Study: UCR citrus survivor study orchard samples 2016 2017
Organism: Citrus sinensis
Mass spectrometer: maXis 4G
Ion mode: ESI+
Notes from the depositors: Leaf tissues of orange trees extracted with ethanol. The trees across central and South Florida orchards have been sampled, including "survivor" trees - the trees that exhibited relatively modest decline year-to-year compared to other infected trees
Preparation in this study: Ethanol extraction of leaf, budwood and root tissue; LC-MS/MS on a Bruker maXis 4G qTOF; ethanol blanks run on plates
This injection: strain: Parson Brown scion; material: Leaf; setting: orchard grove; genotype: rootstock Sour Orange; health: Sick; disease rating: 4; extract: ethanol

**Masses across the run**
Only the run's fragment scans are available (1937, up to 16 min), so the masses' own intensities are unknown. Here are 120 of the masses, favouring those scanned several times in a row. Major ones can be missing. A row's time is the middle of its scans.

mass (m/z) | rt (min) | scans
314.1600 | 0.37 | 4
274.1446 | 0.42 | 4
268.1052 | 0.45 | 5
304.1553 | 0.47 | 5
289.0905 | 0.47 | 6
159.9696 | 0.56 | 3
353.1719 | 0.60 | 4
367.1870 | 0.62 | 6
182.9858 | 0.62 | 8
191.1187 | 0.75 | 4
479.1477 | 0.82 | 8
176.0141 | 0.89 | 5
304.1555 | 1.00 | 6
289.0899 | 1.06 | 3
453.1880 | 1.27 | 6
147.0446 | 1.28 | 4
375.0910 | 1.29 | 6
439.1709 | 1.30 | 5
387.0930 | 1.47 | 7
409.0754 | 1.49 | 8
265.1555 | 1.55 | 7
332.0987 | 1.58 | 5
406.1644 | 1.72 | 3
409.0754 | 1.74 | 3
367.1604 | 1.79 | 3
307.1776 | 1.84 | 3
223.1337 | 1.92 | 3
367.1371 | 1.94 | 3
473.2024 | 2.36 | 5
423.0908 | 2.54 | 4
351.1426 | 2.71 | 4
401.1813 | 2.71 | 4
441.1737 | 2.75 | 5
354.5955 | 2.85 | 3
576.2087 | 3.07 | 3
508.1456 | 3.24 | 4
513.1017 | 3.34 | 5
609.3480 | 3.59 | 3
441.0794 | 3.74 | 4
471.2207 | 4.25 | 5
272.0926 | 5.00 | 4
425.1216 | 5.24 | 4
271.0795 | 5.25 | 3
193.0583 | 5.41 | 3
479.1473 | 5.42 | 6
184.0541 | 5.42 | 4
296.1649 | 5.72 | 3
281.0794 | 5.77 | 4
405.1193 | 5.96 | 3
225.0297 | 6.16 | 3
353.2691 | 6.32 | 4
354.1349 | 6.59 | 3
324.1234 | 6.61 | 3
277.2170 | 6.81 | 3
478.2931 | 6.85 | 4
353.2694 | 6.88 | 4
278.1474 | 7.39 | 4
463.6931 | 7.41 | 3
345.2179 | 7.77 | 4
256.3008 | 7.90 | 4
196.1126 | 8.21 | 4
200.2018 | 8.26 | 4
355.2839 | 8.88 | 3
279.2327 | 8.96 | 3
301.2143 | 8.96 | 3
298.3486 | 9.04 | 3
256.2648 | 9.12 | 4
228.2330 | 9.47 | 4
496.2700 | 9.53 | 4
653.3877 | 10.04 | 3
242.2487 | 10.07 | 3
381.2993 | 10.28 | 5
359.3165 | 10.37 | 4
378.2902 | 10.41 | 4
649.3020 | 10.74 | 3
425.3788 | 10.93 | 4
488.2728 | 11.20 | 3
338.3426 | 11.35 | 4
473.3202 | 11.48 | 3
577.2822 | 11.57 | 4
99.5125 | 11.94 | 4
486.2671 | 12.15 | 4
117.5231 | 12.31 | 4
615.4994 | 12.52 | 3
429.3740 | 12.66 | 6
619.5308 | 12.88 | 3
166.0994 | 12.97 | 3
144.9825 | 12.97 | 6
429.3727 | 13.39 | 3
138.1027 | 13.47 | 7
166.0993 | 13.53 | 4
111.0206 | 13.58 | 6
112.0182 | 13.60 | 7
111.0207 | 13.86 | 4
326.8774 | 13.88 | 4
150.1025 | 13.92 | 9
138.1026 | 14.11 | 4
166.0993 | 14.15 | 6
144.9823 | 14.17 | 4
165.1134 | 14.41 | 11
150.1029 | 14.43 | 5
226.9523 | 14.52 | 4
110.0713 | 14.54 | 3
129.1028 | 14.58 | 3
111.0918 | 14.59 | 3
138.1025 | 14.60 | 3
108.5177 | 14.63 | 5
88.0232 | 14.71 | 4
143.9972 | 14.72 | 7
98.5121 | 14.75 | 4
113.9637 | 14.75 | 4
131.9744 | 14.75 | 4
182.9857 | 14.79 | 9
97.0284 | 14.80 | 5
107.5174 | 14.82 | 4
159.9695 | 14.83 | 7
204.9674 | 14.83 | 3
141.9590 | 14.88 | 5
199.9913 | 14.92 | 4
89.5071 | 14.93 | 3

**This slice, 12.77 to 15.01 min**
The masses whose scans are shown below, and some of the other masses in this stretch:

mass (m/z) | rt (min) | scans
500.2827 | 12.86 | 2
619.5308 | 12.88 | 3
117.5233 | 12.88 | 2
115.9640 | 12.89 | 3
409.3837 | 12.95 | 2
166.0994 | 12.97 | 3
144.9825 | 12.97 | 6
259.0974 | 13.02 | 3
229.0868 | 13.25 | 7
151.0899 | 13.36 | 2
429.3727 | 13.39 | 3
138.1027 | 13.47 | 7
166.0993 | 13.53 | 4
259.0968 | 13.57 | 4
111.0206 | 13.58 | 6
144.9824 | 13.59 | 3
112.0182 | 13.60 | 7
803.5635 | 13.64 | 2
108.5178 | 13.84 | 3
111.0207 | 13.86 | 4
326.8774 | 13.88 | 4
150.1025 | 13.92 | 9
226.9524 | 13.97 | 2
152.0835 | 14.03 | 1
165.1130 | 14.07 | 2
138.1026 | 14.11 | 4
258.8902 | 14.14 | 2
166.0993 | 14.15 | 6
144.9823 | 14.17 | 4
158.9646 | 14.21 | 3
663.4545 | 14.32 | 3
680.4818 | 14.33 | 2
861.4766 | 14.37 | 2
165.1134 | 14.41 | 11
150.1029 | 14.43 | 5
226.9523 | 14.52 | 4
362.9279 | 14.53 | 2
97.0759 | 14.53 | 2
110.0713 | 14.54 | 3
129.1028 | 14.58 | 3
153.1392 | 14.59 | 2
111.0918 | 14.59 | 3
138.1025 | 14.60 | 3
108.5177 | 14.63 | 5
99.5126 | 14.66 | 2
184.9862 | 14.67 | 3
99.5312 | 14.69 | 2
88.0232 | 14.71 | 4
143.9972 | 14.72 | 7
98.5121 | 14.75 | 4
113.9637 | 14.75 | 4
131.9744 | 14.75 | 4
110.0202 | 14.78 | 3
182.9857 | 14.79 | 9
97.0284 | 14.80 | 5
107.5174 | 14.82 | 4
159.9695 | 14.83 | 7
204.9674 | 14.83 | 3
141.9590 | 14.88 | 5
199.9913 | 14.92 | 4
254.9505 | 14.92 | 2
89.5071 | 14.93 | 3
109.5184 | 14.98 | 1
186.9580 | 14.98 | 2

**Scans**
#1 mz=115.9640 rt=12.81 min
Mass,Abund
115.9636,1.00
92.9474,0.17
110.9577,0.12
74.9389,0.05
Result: Probably not a sample metabolite as such: nickel adduct ion, NiC2H4NO+.

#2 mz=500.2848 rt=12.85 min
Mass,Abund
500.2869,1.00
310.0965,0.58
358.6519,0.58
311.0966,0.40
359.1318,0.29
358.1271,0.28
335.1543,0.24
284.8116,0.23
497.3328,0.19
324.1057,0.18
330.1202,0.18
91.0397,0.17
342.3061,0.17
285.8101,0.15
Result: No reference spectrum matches. No formula scored well.

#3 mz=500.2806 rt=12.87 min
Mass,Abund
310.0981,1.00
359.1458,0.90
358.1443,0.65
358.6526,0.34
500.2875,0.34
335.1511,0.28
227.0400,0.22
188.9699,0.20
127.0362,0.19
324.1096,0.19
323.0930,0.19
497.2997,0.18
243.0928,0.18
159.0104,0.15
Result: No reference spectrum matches. No formula scored well.

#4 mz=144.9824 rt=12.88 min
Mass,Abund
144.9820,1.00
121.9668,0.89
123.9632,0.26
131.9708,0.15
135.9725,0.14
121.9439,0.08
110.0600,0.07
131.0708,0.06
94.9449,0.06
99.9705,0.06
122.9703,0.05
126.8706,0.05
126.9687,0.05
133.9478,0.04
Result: Reads as inorganic or metal-containing ion.

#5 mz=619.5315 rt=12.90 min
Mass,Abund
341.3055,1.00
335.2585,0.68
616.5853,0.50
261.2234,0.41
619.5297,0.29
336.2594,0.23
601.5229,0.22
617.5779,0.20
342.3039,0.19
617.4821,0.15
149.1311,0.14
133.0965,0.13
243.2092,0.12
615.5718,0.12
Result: Ion formula probably C39H71O5+.
Fragment ions: 149.1311 C11H17+ | 243.2092 C18H27+ | 335.2585 C21H35O3+ | 341.3055 C21H41O3+ | 601.5229 C39H69O4+ (loss of H2O) | 619.5297 C39H71O5+ precursor

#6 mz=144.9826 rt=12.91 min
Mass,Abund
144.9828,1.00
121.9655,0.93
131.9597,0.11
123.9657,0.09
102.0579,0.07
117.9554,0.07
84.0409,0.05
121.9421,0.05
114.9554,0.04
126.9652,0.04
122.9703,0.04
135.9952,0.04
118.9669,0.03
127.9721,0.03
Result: Reads as inorganic or metal-containing ion.

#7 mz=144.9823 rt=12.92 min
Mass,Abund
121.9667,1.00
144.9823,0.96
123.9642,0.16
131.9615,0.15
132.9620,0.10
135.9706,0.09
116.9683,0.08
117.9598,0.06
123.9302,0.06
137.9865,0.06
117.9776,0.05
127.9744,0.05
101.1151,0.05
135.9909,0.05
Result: Reads as inorganic or metal-containing ion.

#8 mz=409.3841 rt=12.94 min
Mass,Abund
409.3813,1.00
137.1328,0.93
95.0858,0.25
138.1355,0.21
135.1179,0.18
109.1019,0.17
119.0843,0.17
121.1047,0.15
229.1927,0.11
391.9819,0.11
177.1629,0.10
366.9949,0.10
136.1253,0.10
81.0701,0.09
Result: Ion formula probably C30H49+.
Fragment ions: 81.0701 C6H9+ | 95.0858 C7H11+ | 109.1019 C8H13+ | 119.0843 C9H11+ | 135.1179 C10H15+ | 137.1328 C10H17+ | 177.1629 C13H21+ | 409.3813 C30H49+ precursor

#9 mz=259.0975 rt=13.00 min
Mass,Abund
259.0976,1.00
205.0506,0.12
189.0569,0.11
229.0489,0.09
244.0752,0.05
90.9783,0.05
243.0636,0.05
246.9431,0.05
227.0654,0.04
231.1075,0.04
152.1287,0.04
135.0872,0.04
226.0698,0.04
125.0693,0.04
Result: Ion formula probably C15H15O4+.

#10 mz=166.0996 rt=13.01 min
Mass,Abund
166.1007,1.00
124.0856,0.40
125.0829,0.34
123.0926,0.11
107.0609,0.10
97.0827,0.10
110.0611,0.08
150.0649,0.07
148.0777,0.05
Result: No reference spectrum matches. No formula scored well. Precursor loses HNCO to 123.0926. By mass alone: 123.0926 C7H11N2+, 110.0611 C6H8NO+.

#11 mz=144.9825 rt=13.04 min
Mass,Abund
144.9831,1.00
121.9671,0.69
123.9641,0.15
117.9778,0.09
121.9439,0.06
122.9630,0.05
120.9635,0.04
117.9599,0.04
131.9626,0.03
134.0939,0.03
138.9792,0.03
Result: Reads as inorganic or metal-containing ion.

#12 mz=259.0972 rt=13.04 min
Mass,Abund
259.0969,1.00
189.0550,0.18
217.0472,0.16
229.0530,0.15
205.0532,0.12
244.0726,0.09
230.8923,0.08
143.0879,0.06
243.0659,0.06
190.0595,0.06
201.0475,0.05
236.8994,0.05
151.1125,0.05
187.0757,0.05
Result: Likely formula C15H14O4 ([M+H]+, ion C15H15O4+).

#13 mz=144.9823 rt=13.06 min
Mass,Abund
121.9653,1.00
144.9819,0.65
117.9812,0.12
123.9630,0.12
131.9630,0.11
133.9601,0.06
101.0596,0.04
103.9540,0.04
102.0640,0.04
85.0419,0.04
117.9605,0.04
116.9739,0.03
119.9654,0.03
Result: Reads as inorganic or metal-containing ion.

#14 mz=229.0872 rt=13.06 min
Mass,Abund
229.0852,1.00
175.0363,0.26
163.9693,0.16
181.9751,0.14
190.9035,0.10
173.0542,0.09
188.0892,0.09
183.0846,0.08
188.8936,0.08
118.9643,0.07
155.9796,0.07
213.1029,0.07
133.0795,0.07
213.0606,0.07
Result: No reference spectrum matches. No formula scored well.

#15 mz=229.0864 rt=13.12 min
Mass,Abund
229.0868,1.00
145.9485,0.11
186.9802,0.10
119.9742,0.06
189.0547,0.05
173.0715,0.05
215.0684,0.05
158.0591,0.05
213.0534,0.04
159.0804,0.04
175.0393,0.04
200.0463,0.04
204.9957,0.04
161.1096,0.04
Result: The ion is C14H13O3+. A better scan would help confirm this.

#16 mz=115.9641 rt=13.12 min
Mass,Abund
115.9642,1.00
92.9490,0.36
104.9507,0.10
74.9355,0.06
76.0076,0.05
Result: Reads as inorganic or metal-containing ion. A better scan would help confirm this.

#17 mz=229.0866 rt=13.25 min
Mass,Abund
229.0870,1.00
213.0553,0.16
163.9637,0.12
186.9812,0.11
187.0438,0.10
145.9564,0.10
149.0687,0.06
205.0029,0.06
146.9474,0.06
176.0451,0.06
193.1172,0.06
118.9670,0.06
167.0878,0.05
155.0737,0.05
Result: Ion formula probably C14H13O3+.

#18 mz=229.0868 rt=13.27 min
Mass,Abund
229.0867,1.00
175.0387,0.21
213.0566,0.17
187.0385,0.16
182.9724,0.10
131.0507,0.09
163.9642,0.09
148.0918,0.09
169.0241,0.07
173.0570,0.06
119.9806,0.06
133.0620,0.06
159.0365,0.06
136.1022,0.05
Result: The ion is C14H13O3+.

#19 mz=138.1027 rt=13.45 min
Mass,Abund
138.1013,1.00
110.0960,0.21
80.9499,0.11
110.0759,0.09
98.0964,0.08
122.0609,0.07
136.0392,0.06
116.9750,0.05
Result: Likely formula C7H11N3 ([M+H]+, ion C7H12N3+).

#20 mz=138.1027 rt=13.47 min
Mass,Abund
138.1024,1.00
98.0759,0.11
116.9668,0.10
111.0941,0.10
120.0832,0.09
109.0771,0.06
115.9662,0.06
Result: Ion formula probably C7H12N3+. A better scan would help confirm this.

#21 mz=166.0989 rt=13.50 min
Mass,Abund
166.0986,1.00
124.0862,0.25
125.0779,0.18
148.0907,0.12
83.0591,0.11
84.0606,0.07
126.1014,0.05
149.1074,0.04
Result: Ion formula probably C8H12N3O+. A better scan would help confirm this.

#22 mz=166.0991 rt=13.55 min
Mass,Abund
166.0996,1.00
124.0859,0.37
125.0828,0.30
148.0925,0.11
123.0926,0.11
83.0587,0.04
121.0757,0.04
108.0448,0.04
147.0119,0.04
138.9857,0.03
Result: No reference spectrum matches. No formula scored well. Precursor loses HNCO to 123.0926. By mass alone: 123.0926 C7H11N2+.

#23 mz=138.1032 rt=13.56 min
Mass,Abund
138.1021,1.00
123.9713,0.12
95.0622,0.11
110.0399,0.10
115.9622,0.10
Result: The ion is C7H12N3+. A better scan would help confirm this.

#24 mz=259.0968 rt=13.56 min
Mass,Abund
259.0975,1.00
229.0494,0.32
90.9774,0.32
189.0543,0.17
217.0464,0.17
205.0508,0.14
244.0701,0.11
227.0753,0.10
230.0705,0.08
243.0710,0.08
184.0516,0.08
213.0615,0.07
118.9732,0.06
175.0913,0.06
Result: Likely formula C15H14O4 ([M+H]+, ion C15H15O4+).

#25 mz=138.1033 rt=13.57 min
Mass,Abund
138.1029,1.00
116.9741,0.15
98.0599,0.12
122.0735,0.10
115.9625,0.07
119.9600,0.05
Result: Ion formula probably C7H12N3+. A better scan would help confirm this.

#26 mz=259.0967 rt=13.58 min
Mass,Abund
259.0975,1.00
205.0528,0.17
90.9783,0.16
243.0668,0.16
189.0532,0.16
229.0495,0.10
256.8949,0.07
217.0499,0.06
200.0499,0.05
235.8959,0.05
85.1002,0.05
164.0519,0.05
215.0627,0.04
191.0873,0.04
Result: Ion formula probably C15H15O4+.

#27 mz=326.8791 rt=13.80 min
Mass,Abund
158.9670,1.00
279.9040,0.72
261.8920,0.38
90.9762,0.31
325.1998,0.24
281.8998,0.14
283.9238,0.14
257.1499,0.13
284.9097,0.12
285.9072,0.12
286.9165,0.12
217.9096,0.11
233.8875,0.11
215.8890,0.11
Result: Probably not a sample metabolite as such: salt cluster ion, C2H6O6Cl2Na4K+. A better scan would help confirm this.

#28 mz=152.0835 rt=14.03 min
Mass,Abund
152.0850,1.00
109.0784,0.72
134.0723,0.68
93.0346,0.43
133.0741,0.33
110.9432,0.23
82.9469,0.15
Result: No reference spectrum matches. No formula scored well. Precursor loses H2O to 134.0723, HNCO to 109.0784.

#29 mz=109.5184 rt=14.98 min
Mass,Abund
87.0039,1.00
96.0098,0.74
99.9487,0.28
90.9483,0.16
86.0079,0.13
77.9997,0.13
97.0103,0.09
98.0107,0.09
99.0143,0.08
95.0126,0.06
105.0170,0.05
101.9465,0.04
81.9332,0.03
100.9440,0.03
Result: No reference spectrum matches. No formula scored well.

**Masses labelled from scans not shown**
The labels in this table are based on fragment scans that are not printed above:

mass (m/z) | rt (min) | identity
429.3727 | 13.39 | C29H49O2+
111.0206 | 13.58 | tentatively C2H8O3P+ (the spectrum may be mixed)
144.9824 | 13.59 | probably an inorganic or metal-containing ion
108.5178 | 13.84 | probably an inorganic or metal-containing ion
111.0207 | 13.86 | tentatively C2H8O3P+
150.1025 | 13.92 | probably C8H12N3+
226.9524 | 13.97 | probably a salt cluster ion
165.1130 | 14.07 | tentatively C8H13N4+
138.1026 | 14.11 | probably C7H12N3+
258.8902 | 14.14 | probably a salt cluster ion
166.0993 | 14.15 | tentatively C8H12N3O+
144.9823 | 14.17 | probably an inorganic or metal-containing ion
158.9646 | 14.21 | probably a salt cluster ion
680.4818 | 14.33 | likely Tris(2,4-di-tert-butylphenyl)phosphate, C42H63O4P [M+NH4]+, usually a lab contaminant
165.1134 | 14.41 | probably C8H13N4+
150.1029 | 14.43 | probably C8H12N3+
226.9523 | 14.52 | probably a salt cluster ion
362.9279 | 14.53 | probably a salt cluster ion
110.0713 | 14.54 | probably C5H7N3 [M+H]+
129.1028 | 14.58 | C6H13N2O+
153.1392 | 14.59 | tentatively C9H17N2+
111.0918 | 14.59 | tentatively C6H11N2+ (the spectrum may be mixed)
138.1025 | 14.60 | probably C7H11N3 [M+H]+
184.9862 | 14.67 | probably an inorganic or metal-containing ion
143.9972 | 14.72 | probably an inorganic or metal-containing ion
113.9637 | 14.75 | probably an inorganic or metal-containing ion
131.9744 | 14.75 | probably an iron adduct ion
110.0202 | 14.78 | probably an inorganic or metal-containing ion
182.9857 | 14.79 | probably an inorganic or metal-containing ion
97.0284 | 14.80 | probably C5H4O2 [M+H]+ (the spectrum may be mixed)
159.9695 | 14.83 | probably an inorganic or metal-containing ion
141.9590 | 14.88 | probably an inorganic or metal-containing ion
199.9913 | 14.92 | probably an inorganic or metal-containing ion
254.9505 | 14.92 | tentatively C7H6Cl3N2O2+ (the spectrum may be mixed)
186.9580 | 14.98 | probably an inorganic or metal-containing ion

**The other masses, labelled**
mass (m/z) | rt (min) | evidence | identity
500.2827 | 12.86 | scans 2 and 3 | no label
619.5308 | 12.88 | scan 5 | tentatively C39H71O5+
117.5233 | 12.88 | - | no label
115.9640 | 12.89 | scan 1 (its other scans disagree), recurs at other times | probably a nickel adduct ion (perhaps background, or a peak's tail)
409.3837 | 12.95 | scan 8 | tentatively C30H49+
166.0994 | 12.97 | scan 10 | no label
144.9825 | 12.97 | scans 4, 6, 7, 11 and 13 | probably an inorganic or metal-containing ion
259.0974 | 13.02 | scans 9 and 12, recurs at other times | probably C15H14O4 [M+H]+ (perhaps background, or a peak's tail)
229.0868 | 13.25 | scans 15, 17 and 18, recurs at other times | probably C14H13O3+ (perhaps background, or a peak's tail)
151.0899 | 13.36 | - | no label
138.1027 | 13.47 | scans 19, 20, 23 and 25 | probably C7H11N3 [M+H]+
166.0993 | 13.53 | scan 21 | tentatively C8H12N3O+
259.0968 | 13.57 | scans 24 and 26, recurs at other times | probably C15H14O4 [M+H]+ (perhaps background, or a peak's tail)
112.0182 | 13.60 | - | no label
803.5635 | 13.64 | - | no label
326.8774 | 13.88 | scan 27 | probably a salt cluster ion
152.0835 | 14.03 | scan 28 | no label
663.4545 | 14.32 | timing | probably [M+H]+ of the molecule that gives 680.4818 (likely Tris(2,4-di-tert-butylphenyl)phosphate), usually a lab contaminant
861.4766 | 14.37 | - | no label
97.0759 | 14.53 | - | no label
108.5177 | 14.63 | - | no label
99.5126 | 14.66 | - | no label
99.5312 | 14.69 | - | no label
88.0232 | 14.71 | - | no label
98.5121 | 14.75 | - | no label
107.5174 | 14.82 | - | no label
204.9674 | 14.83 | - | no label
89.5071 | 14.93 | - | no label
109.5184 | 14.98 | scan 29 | no label

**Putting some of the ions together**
- At 14.33 min, 2 masses probably come from one molecule, likely Tris(2,4-di-tert-butylphenyl)phosphate (C42H63O4P), usually a lab contaminant: 680.4818 [M+NH4]+ and 663.4545 [M+H]+.